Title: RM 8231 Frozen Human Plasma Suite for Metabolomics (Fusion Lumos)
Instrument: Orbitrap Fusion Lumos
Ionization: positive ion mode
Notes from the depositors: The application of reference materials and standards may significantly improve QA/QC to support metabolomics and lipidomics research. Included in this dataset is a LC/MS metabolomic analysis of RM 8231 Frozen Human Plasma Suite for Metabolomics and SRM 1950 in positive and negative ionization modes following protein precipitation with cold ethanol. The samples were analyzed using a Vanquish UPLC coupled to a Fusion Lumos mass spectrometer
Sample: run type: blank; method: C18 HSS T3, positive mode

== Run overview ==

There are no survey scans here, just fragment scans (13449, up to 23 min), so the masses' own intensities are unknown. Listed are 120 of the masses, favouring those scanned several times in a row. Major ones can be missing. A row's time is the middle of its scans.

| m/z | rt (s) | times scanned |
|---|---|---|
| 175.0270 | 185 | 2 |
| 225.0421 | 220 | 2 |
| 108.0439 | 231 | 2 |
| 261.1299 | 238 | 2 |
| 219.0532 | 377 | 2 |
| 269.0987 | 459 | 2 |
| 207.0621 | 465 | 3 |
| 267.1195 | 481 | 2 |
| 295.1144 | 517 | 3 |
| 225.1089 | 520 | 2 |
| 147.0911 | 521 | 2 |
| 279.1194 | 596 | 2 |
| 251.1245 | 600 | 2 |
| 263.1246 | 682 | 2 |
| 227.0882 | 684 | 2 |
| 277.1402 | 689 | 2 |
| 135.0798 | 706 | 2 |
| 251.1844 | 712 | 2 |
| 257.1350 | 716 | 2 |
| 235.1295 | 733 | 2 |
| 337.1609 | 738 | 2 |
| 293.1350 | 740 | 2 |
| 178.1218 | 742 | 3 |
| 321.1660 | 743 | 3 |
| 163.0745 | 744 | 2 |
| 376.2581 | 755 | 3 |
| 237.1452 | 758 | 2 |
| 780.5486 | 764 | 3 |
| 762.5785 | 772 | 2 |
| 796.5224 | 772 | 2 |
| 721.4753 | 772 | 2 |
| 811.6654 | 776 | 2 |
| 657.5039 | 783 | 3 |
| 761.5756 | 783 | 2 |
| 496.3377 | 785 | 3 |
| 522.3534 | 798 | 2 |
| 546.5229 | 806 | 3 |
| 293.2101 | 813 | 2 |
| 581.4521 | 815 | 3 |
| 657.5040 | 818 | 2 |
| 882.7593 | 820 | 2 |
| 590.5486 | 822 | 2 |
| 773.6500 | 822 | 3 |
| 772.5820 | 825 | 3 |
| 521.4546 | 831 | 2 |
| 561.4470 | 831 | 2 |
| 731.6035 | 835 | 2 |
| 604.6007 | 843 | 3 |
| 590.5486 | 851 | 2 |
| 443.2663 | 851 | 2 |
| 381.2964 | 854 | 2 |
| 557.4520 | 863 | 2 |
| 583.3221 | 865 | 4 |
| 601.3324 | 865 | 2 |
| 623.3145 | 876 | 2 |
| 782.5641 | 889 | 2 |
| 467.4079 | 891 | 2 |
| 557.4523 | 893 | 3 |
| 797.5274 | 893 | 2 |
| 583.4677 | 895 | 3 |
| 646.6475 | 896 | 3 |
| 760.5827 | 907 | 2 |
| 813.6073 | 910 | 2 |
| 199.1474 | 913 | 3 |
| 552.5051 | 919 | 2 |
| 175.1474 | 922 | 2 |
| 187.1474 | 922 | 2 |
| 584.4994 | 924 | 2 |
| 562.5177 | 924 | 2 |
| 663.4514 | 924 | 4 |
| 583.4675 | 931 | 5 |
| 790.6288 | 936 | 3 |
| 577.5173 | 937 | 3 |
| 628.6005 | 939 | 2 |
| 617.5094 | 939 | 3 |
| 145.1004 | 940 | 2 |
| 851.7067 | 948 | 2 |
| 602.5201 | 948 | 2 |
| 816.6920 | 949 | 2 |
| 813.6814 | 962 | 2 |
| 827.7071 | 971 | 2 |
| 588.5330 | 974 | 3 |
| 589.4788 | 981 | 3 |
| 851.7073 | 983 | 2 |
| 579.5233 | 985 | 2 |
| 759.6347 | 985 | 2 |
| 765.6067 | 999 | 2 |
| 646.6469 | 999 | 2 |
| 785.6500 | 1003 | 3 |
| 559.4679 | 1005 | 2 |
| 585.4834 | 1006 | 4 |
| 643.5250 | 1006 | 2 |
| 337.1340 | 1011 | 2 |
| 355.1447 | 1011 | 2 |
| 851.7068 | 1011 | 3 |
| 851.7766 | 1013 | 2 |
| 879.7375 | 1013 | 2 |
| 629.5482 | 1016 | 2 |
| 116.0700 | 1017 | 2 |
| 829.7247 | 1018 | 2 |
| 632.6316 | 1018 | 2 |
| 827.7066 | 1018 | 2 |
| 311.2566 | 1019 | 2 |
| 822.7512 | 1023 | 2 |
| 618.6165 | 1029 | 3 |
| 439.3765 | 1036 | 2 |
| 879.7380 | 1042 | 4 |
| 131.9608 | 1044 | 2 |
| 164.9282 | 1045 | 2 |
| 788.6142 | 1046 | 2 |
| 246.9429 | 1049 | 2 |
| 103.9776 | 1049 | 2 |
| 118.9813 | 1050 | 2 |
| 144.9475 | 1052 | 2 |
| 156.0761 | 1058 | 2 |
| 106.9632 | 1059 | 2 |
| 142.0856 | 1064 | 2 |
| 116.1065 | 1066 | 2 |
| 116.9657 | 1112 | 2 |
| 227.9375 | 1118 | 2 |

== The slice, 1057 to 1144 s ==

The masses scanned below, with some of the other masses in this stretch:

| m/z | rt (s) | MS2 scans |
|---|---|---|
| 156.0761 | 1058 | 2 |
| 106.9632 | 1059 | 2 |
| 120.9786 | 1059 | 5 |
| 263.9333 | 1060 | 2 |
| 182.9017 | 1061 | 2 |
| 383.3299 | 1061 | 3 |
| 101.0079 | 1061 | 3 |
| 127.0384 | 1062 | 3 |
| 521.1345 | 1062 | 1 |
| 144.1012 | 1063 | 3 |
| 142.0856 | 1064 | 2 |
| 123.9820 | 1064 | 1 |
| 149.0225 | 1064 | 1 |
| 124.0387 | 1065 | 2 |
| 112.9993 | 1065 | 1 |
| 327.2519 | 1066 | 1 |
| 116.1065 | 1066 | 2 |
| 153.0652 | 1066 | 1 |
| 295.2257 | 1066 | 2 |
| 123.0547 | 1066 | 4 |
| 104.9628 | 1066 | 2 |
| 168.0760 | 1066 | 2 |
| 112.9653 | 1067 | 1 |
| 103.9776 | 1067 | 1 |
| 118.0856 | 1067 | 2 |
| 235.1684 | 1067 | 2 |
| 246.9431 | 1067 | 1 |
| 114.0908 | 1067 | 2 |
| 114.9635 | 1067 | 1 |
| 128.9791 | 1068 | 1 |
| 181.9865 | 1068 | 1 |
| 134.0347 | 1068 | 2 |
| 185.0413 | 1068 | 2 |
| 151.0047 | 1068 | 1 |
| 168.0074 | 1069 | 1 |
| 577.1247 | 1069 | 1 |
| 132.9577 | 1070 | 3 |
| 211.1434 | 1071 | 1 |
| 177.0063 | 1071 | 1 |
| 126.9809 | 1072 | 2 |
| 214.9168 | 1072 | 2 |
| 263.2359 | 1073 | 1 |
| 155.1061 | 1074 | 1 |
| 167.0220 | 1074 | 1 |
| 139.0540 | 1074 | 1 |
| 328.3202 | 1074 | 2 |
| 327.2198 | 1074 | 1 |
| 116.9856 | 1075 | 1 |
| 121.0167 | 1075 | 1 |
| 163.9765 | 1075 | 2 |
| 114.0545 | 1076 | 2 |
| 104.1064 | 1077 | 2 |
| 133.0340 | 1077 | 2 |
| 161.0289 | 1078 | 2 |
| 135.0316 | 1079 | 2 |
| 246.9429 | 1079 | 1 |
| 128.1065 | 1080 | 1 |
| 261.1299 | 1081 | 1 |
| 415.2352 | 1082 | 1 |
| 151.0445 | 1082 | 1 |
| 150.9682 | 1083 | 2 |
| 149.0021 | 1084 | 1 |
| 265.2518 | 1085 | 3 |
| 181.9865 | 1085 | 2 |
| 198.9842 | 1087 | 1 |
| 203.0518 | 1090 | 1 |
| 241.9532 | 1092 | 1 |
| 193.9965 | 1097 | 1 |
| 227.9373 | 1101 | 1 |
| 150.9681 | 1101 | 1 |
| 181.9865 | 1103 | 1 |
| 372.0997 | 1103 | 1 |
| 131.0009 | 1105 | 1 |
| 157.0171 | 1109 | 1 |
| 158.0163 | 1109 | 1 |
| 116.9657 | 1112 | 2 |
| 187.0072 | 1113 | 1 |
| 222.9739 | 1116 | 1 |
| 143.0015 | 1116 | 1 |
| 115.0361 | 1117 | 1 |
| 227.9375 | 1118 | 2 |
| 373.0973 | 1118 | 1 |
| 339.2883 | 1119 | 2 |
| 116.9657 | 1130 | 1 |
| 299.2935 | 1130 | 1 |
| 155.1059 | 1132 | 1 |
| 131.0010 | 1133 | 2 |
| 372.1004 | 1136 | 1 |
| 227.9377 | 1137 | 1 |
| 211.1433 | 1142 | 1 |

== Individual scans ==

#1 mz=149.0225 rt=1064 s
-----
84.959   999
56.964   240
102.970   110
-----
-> Probably not a sample metabolite as such: calcium adduct ion, CaC2H9N2O3+.

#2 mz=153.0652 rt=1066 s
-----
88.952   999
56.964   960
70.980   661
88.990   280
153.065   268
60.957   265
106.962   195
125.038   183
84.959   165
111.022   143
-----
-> Tentative composition C7H9N2O2+. This spectrum alone may not be enough to confirm it. Much of the strong signal is not assigned to this ion.

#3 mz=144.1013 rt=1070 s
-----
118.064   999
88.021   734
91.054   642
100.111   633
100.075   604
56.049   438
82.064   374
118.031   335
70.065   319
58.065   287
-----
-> Ion formula C7H14NO2+; adduct and structure open. This scan alone may not settle the call.
Peak assignments: m/z 56.049 C3H6N+ (loss of C4H8O2); m/z 58.065 C3H8N+ (loss of C4H6O2); m/z 70.065 C4H8N+ (loss of C3H6O2); m/z 82.064 C5H8N+ (loss of C2H6O2); m/z 91.054 C7H7+ (loss of 2 H2O + NH3); m/z 100.075 C5H10NO+ (loss of C2H4O); m/z 100.111 C6H14N+ (loss of CO2)

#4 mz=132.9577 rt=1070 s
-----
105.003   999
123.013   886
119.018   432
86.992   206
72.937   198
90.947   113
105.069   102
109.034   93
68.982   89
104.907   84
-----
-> Neutral losses: C2H2O to 90.947, C2H4O2 to 72.937.

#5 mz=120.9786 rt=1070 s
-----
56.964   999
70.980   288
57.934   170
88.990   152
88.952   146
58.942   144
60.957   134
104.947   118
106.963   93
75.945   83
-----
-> Reads as inorganic or metal-containing ion.

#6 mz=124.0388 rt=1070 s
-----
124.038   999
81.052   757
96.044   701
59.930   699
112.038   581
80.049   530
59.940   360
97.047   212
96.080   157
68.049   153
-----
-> C6H6NO2+; most likely C6H5NO2 as [M+H]+. No structure assigned.

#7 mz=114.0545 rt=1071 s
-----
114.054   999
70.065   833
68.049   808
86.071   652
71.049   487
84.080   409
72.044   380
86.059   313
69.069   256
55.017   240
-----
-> C5H8NO2+; most likely C5H7NO2 as [M+H]+. No structure assigned.
Peak assignments: m/z 55.017 C3H3O+ (loss of C2H5NO); m/z 68.049 C4H6N+ (loss of CH2O2); m/z 70.065 C4H8N+ (loss of CO2); m/z 71.049 C4H7O+ (loss of HNCO); m/z 72.044 C3H6NO+ (loss of C2H2O); m/z 86.059 C4H8NO+ (loss of CO); m/z 114.054 precursor

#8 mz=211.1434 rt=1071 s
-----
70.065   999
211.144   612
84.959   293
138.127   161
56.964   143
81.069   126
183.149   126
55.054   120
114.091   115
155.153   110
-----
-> Likely Cyclo(proline-leucine), CC(C)CC1NC(=O)C2CCCN2C1=O or a close isomer (C11H18N2O2, [M+H]+). Likely class: Carboxylic acids and derivatives.
Peak assignments: m/z 55.054 C4H7+; m/z 70.065 C4H8N+; m/z 81.069 C6H9+; m/z 114.091 C6H12NO+ (loss of C5H7NO); m/z 138.127 C9H16N+ (loss of C2H3NO2); m/z 155.153 C9H19N2+ (loss of C2O2); m/z 183.149 C10H19N2O+ (loss of CO); m/z 211.144 precursor
Structure candidates for C11H18N2O2 [M+H]+, most likely first: Cyclo(proline-leucine), CC(C)CC1NC(=O)C2CCCN2C1=O 0.29; other 0.71

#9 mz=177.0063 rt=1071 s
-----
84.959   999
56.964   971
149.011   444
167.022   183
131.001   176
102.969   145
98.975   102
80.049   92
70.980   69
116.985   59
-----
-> Probably not a sample metabolite as such: calcium adduct ion, CaC4H9O5+.

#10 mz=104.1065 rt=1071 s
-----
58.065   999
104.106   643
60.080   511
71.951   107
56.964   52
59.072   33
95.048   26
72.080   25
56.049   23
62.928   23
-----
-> Tentatively Choline, C[N+](C)(C)CCO or a related isomer (C5H14NO, [M]+). Likely class: Organonitrogen compounds.
Peak assignments: m/z 58.065 C3H8N+ (loss of C2H6O); m/z 60.080 C3H10N+ (loss of C2H4O); m/z 104.106 precursor
Structure candidates for C5H14NO [M]+, most likely first: Choline, C[N+](C)(C)CCO 0.45; other 0.55

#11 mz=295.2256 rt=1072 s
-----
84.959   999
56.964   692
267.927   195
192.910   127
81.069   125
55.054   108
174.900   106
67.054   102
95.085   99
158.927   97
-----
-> Tentative composition C18H31O3+. Much of the strong signal is not assigned to this ion.

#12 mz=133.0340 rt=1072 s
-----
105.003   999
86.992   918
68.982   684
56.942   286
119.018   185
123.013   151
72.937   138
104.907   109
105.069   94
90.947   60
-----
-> Probably not a sample metabolite as such: magnesium adduct ion, MgC3H9O4+.

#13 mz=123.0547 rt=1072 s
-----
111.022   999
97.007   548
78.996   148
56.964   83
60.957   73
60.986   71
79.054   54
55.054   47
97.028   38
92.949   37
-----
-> Ion formula C6H7N2O+; adduct and structure open. This scan alone may not settle the call. Much of the strong signal is not assigned to this ion.

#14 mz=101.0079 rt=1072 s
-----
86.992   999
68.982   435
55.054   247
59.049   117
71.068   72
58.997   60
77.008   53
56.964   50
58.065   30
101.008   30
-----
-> Probably not a sample metabolite as such: magnesium adduct ion, MgC2H5O3+.

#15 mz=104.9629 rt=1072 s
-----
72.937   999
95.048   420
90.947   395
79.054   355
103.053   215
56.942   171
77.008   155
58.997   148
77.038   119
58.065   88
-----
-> Neutral losses: CH4O to 72.937.

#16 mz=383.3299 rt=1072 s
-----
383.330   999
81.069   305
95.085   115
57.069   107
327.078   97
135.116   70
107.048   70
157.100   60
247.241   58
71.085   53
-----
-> Tentatively 3,5-cholestadien-7-one, CC(C)CCCC(C)C1CCC2C3C(=O)C=C4C=CCCC4(C)C3CCC12C or a related isomer (C27H42O, [M+H]+). Likely class: Steroids and steroid derivatives.
Peak assignments: m/z 57.069 C4H9+; m/z 71.085 C5H11+; m/z 81.069 C6H9+; m/z 95.085 C7H11+; m/z 107.048 C7H7O+; m/z 135.116 C10H15+; m/z 157.100 C12H13+; m/z 247.241 C18H31+; m/z 383.330 precursor
Structure candidates for C27H42O [M+H]+, most likely first: 3,5-cholestadien-7-one, CC(C)CCCC(C)C1CCC2C3C(=O)C=C4C=CCCC4(C)C3CCC12C 0.41; CC(C)CCCC(C)C1CCC2C3=CC=C4CC(=O)CCC4(C)C3CCC21C 0.20; CC(C)CCCC(C)C1CCC2C3=CC(=O)C4CC=CCC4(C)C3CCC21C 0.06; other 0.33

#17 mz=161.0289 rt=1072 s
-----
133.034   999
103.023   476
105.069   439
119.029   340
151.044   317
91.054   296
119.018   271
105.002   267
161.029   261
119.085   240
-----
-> Neutral losses: CO to 133.034, C2H2O to 119.018.

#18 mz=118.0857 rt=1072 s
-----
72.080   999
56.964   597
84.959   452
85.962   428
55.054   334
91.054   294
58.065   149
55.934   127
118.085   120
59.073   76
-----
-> Tentative composition C5H12NO2+.

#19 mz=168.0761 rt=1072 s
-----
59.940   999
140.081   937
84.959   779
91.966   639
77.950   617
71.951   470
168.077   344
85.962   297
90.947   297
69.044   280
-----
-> Tentative composition C7H10N3O2+. This scan alone may not settle the call. Much of the strong signal is not assigned to this ion.

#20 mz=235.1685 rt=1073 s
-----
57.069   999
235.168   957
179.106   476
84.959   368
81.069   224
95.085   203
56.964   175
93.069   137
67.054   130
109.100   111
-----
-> Tentatively 3,5-Ditert-butyl-4-hydroxybenzaldehyde, CC(C)(C)c1cc(C=O)cc(C(C)(C)C)c1O or a related isomer (C15H22O2, [M+H]+).
Peak assignments: m/z 57.069 C4H9+; m/z 67.054 C5H7+; m/z 81.069 C6H9+; m/z 93.069 C7H9+; m/z 95.085 C7H11+; m/z 109.100 C8H13+; m/z 179.106 C11H15O2+ (loss of C4H8); m/z 235.168 precursor
Structure candidates for C15H22O2 [M+H]+, most likely first: 3,5-Ditert-butyl-4-hydroxybenzaldehyde, CC(C)(C)c1cc(C=O)cc(C(C)(C)C)c1O 0.26; 3,5-Di-tert-butylsalicylaldehyde, CC(C)(C)c1cc(C=O)c(O)c(C(C)(C)C)c1 0.12; other 0.62

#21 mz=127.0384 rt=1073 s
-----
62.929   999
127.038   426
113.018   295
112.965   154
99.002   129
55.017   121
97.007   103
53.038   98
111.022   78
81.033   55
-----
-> Tentative composition C6H7O3+. Much of the strong signal is not assigned to this ion.

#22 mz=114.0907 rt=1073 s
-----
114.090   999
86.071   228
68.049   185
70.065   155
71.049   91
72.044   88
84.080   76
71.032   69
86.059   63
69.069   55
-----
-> C6H12NO+; most likely C6H11NO as [M+H]+. No structure assigned.
Peak assignments: m/z 68.049 C4H6N+ (loss of C2H6O); m/z 69.069 C5H9+ (loss of CH3NO); m/z 70.065 C4H8N+ (loss of C2H4O); m/z 71.049 C4H7O+ (loss of C2H5N); m/z 72.044 C3H6NO+ (loss of C3H6); m/z 84.080 C5H10N+ (loss of CH2O); m/z 86.059 C4H8NO+ (loss of C2H4); m/z 114.090 precursor
Structure candidates for C6H11NO [M+H]+, most likely first: Caprolactam, OC1=NCCCCC1 0.17; 2-imino-4-methylpentanal, CC(C)CC(=N)C=O 0.05; 2-iminohexanal, CCCCC(=N)C=O 0.05; other 0.73

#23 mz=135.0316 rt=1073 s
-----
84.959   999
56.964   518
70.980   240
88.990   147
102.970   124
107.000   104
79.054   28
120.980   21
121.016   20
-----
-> Neutral losses: C2H4 to 107.000, C2H6O to 88.990.

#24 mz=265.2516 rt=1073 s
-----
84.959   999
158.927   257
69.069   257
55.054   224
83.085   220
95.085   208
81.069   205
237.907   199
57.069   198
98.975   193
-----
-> Ion formula C18H33O+; adduct and structure open. Much of the strong signal is not assigned to this ion.

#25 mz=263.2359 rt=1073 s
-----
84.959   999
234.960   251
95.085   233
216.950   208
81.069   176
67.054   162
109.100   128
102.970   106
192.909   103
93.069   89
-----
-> Ion formula C18H31O+; adduct and structure open. Much of the strong signal is not assigned to this ion.

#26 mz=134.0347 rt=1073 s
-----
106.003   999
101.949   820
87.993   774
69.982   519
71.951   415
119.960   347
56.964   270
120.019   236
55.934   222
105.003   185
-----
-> Neutral losses: C2H4 to 106.003, C2H6O to 87.993.

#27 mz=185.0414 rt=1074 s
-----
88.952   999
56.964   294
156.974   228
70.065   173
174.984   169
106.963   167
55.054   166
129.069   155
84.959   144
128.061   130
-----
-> Small ions: 55.054 C4H7+.

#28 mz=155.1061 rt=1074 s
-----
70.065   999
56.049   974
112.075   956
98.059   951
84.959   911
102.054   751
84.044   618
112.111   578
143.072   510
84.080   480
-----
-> Small ions: 112.075 C6H10NO+, 98.059 C5H8NO+, 84.080 C5H10N+, 84.044 C4H6NO+. Often a marker: 84.080 (lysine or pipecolate immonium), 84.044 (glutamate or glutamine fragment); isomers are possible.

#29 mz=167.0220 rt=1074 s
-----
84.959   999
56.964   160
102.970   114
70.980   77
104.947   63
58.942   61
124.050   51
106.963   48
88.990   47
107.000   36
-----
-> Reads as inorganic or metal-containing ion.

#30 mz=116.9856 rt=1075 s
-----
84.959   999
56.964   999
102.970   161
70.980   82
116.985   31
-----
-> Reads as inorganic or metal-containing ion.

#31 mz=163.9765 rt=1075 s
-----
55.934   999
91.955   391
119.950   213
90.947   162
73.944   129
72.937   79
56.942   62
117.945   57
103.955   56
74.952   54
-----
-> Reads as inorganic or metal-containing ion.

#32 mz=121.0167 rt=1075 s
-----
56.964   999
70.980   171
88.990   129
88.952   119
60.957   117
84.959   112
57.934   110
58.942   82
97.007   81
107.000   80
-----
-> Reads as inorganic or metal-containing ion.

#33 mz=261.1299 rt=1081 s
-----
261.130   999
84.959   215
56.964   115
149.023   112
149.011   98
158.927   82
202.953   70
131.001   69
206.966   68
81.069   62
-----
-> Small ions: 81.069 C6H9+.

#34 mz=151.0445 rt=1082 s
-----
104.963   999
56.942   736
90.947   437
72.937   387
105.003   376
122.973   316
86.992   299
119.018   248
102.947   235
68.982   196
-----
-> Neutral losses: CH4O to 119.018, C2H6O to 105.003.

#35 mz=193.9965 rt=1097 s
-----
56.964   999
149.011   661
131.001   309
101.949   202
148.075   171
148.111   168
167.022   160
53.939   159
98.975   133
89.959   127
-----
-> Probably not a sample metabolite as such: calcium adduct ion, CaC3H8NO6+.

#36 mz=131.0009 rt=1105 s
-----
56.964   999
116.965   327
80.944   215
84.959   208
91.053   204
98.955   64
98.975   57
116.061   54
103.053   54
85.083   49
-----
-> Probably not a sample metabolite as such: calcium adduct ion, CaC3H7O3+.

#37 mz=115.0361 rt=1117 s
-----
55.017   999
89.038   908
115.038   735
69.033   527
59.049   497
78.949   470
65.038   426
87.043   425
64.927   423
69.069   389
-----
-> Small ions: 59.049 C3H7O+.

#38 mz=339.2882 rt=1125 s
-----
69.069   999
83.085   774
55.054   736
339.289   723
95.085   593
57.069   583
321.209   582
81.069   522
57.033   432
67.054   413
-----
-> C21H39O3+; most likely C21H40O4 as [M+H-H2O]+. No structure assigned. Likely class: Glycerolipids.
Peak assignments: m/z 55.054 C4H7+; m/z 57.033 C3H5O+; m/z 57.069 C4H9+; m/z 67.054 C5H7+; m/z 69.069 C5H9+; m/z 81.069 C6H9+; m/z 83.085 C6H11+; m/z 95.085 C7H11+; m/z 339.289 precursor

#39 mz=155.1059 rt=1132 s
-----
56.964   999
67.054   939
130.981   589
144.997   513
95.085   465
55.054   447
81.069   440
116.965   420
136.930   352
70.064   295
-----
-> Neutral losses: C2H4O2 to 95.085. Small ions: 95.085 C7H11+, 81.069 C6H9+, 67.054 C5H7+, 55.054 C4H7+.

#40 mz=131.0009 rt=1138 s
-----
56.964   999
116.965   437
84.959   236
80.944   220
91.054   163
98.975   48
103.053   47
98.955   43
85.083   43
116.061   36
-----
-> Probably not a sample metabolite as such: calcium adduct ion, CaC3H7O3+.

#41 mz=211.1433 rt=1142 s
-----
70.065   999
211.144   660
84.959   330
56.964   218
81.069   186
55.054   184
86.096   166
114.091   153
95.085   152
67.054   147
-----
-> Likely Cyclo(proline-leucine), CC(C)CC1NC(=O)C2CCCN2C1=O or a close isomer (C11H18N2O2, [M+H]+). Likely class: Carboxylic acids and derivatives.
Peak assignments: m/z 55.054 C4H7+; m/z 67.054 C5H7+; m/z 70.065 C4H8N+; m/z 81.069 C6H9+; m/z 86.096 C5H12N+; m/z 95.085 C7H11+; m/z 114.091 C6H12NO+ (loss of C5H7NO); m/z 211.144 precursor
Structure candidates for C11H18N2O2 [M+H]+, most likely first: Cyclo(proline-leucine), CC(C)CC1NC(=O)C2CCCN2C1=O 0.29; other 0.71

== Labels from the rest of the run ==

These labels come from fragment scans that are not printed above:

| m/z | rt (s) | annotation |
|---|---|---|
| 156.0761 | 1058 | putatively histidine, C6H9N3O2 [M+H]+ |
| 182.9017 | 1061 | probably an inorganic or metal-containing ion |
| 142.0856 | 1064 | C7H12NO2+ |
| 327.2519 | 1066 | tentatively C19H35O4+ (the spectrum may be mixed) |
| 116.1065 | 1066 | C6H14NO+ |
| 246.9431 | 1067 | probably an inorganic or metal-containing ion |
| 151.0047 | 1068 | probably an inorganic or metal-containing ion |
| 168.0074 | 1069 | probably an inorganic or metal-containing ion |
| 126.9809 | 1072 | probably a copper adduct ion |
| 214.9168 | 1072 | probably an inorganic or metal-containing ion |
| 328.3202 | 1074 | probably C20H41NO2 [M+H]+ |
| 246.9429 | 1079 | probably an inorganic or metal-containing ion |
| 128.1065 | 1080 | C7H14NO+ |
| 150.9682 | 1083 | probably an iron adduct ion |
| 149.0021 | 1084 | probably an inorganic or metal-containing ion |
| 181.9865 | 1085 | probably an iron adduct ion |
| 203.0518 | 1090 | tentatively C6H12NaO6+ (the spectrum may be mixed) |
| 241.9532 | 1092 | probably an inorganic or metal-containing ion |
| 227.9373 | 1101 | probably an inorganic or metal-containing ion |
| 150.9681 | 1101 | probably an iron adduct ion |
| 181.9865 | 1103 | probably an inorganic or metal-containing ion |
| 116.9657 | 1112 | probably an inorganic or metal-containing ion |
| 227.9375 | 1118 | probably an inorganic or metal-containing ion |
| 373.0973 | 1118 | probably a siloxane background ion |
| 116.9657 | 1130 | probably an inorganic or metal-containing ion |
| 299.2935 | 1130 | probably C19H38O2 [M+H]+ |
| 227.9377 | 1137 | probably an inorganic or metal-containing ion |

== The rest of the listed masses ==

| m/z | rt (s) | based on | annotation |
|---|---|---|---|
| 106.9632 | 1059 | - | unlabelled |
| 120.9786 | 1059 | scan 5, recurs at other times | probably an inorganic or metal-containing ion (perhaps background, or a peak's tail) |
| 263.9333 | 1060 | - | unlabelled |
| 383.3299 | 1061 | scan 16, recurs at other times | tentatively 3,5-cholestadien-7-one or an isomer, C27H42O [M+H]+ (perhaps background, or a peak's tail) |
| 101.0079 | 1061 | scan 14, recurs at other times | probably a magnesium adduct ion (perhaps background, or a peak's tail) |
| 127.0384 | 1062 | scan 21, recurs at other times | tentatively C6H7O3+ (the spectrum may be mixed) (perhaps background, or a peak's tail) |
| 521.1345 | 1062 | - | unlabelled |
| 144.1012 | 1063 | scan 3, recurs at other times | probably C7H14NO2+ (perhaps background, or a peak's tail) |
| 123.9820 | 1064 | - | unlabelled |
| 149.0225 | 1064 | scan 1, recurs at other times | probably a calcium adduct ion (perhaps background, or a peak's tail) |
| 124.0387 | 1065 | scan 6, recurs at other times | probably C6H5NO2 [M+H]+ (perhaps background, or a peak's tail) |
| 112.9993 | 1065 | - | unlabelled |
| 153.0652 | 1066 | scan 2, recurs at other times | tentatively C7H9N2O2+ (the spectrum may be mixed) (perhaps background, or a peak's tail) |
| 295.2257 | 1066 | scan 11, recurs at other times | tentatively C18H31O3+ (the spectrum may be mixed) (perhaps background, or a peak's tail) |
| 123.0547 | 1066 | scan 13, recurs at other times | probably C6H7N2O+ (the spectrum may be mixed) (perhaps background, or a peak's tail) |
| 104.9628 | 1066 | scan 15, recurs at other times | unlabelled (perhaps background, or a peak's tail) |
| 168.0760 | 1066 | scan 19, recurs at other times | tentatively C7H10N3O2+ (the spectrum may be mixed) (perhaps background, or a peak's tail) |
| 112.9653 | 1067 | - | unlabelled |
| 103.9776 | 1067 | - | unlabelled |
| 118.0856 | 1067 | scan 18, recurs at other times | tentatively C5H12NO2+ (perhaps background, or a peak's tail) |
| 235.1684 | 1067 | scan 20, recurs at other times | tentatively 3,5-Ditert-butyl-4-hydroxybenzaldehyde or an isomer, C15H22O2 [M+H]+, usually a lab contaminant (perhaps background, or a peak's tail) |
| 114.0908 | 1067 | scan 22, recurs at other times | probably C6H11NO [M+H]+ (perhaps background, or a peak's tail) |
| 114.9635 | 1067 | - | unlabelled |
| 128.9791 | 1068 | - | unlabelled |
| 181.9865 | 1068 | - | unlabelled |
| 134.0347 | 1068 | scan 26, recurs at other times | unlabelled (perhaps background, or a peak's tail) |
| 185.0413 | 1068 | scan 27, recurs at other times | unlabelled (perhaps background, or a peak's tail) |
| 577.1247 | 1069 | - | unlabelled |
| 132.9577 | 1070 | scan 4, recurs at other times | unlabelled (perhaps background, or a peak's tail) |
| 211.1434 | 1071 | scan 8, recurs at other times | likely Cyclo(proline-leucine) or an isomer, C11H18N2O2 [M+H]+ (perhaps background, or a peak's tail) |
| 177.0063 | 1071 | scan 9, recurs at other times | probably a calcium adduct ion (perhaps background, or a peak's tail) |
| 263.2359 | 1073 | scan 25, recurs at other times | probably C18H31O+ (the spectrum may be mixed) (perhaps background, or a peak's tail) |
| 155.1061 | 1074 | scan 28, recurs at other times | unlabelled (perhaps background, or a peak's tail) |
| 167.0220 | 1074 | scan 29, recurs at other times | probably an inorganic or metal-containing ion (perhaps background, or a peak's tail) |
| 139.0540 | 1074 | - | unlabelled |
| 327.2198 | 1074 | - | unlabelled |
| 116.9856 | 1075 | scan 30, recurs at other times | probably an inorganic or metal-containing ion (perhaps background, or a peak's tail) |
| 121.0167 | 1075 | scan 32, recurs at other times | probably an inorganic or metal-containing ion (perhaps background, or a peak's tail) |
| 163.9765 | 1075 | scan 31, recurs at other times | probably an inorganic or metal-containing ion (perhaps background, or a peak's tail) |
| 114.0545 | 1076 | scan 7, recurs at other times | probably C5H7NO2 [M+H]+ (perhaps background, or a peak's tail) |
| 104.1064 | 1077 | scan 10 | tentatively Choline or an isomer, C5H14NO [M]+ |
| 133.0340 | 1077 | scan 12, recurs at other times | probably a magnesium adduct ion (perhaps background, or a peak's tail) |
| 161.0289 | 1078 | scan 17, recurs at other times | unlabelled (perhaps background, or a peak's tail) |
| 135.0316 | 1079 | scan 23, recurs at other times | unlabelled (perhaps background, or a peak's tail) |
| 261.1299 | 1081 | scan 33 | unlabelled |
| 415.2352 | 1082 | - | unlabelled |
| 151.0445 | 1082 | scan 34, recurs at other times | unlabelled (perhaps background, or a peak's tail) |
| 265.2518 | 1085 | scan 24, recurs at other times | probably C18H33O+ (the spectrum may be mixed) (perhaps background, or a peak's tail) |
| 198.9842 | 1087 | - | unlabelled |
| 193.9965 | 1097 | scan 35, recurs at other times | probably a calcium adduct ion (perhaps background, or a peak's tail) |
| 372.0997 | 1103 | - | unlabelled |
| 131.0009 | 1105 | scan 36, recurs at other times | probably a calcium adduct ion (perhaps background, or a peak's tail) |
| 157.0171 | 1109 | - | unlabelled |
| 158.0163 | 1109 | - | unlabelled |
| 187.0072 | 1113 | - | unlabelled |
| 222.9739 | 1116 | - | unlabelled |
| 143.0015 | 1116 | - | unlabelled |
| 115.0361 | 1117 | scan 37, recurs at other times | unlabelled (perhaps background, or a peak's tail) |
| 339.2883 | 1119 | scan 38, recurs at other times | probably C21H40O4 [M+H-H2O]+ (perhaps background, or a peak's tail) |
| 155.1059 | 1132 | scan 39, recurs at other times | unlabelled (perhaps background, or a peak's tail) |
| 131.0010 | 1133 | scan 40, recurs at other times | probably a calcium adduct ion (perhaps background, or a peak's tail) |
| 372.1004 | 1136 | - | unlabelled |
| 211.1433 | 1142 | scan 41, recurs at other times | likely Cyclo(proline-leucine) or an isomer, C11H18N2O2 [M+H]+ (perhaps background, or a peak's tail) |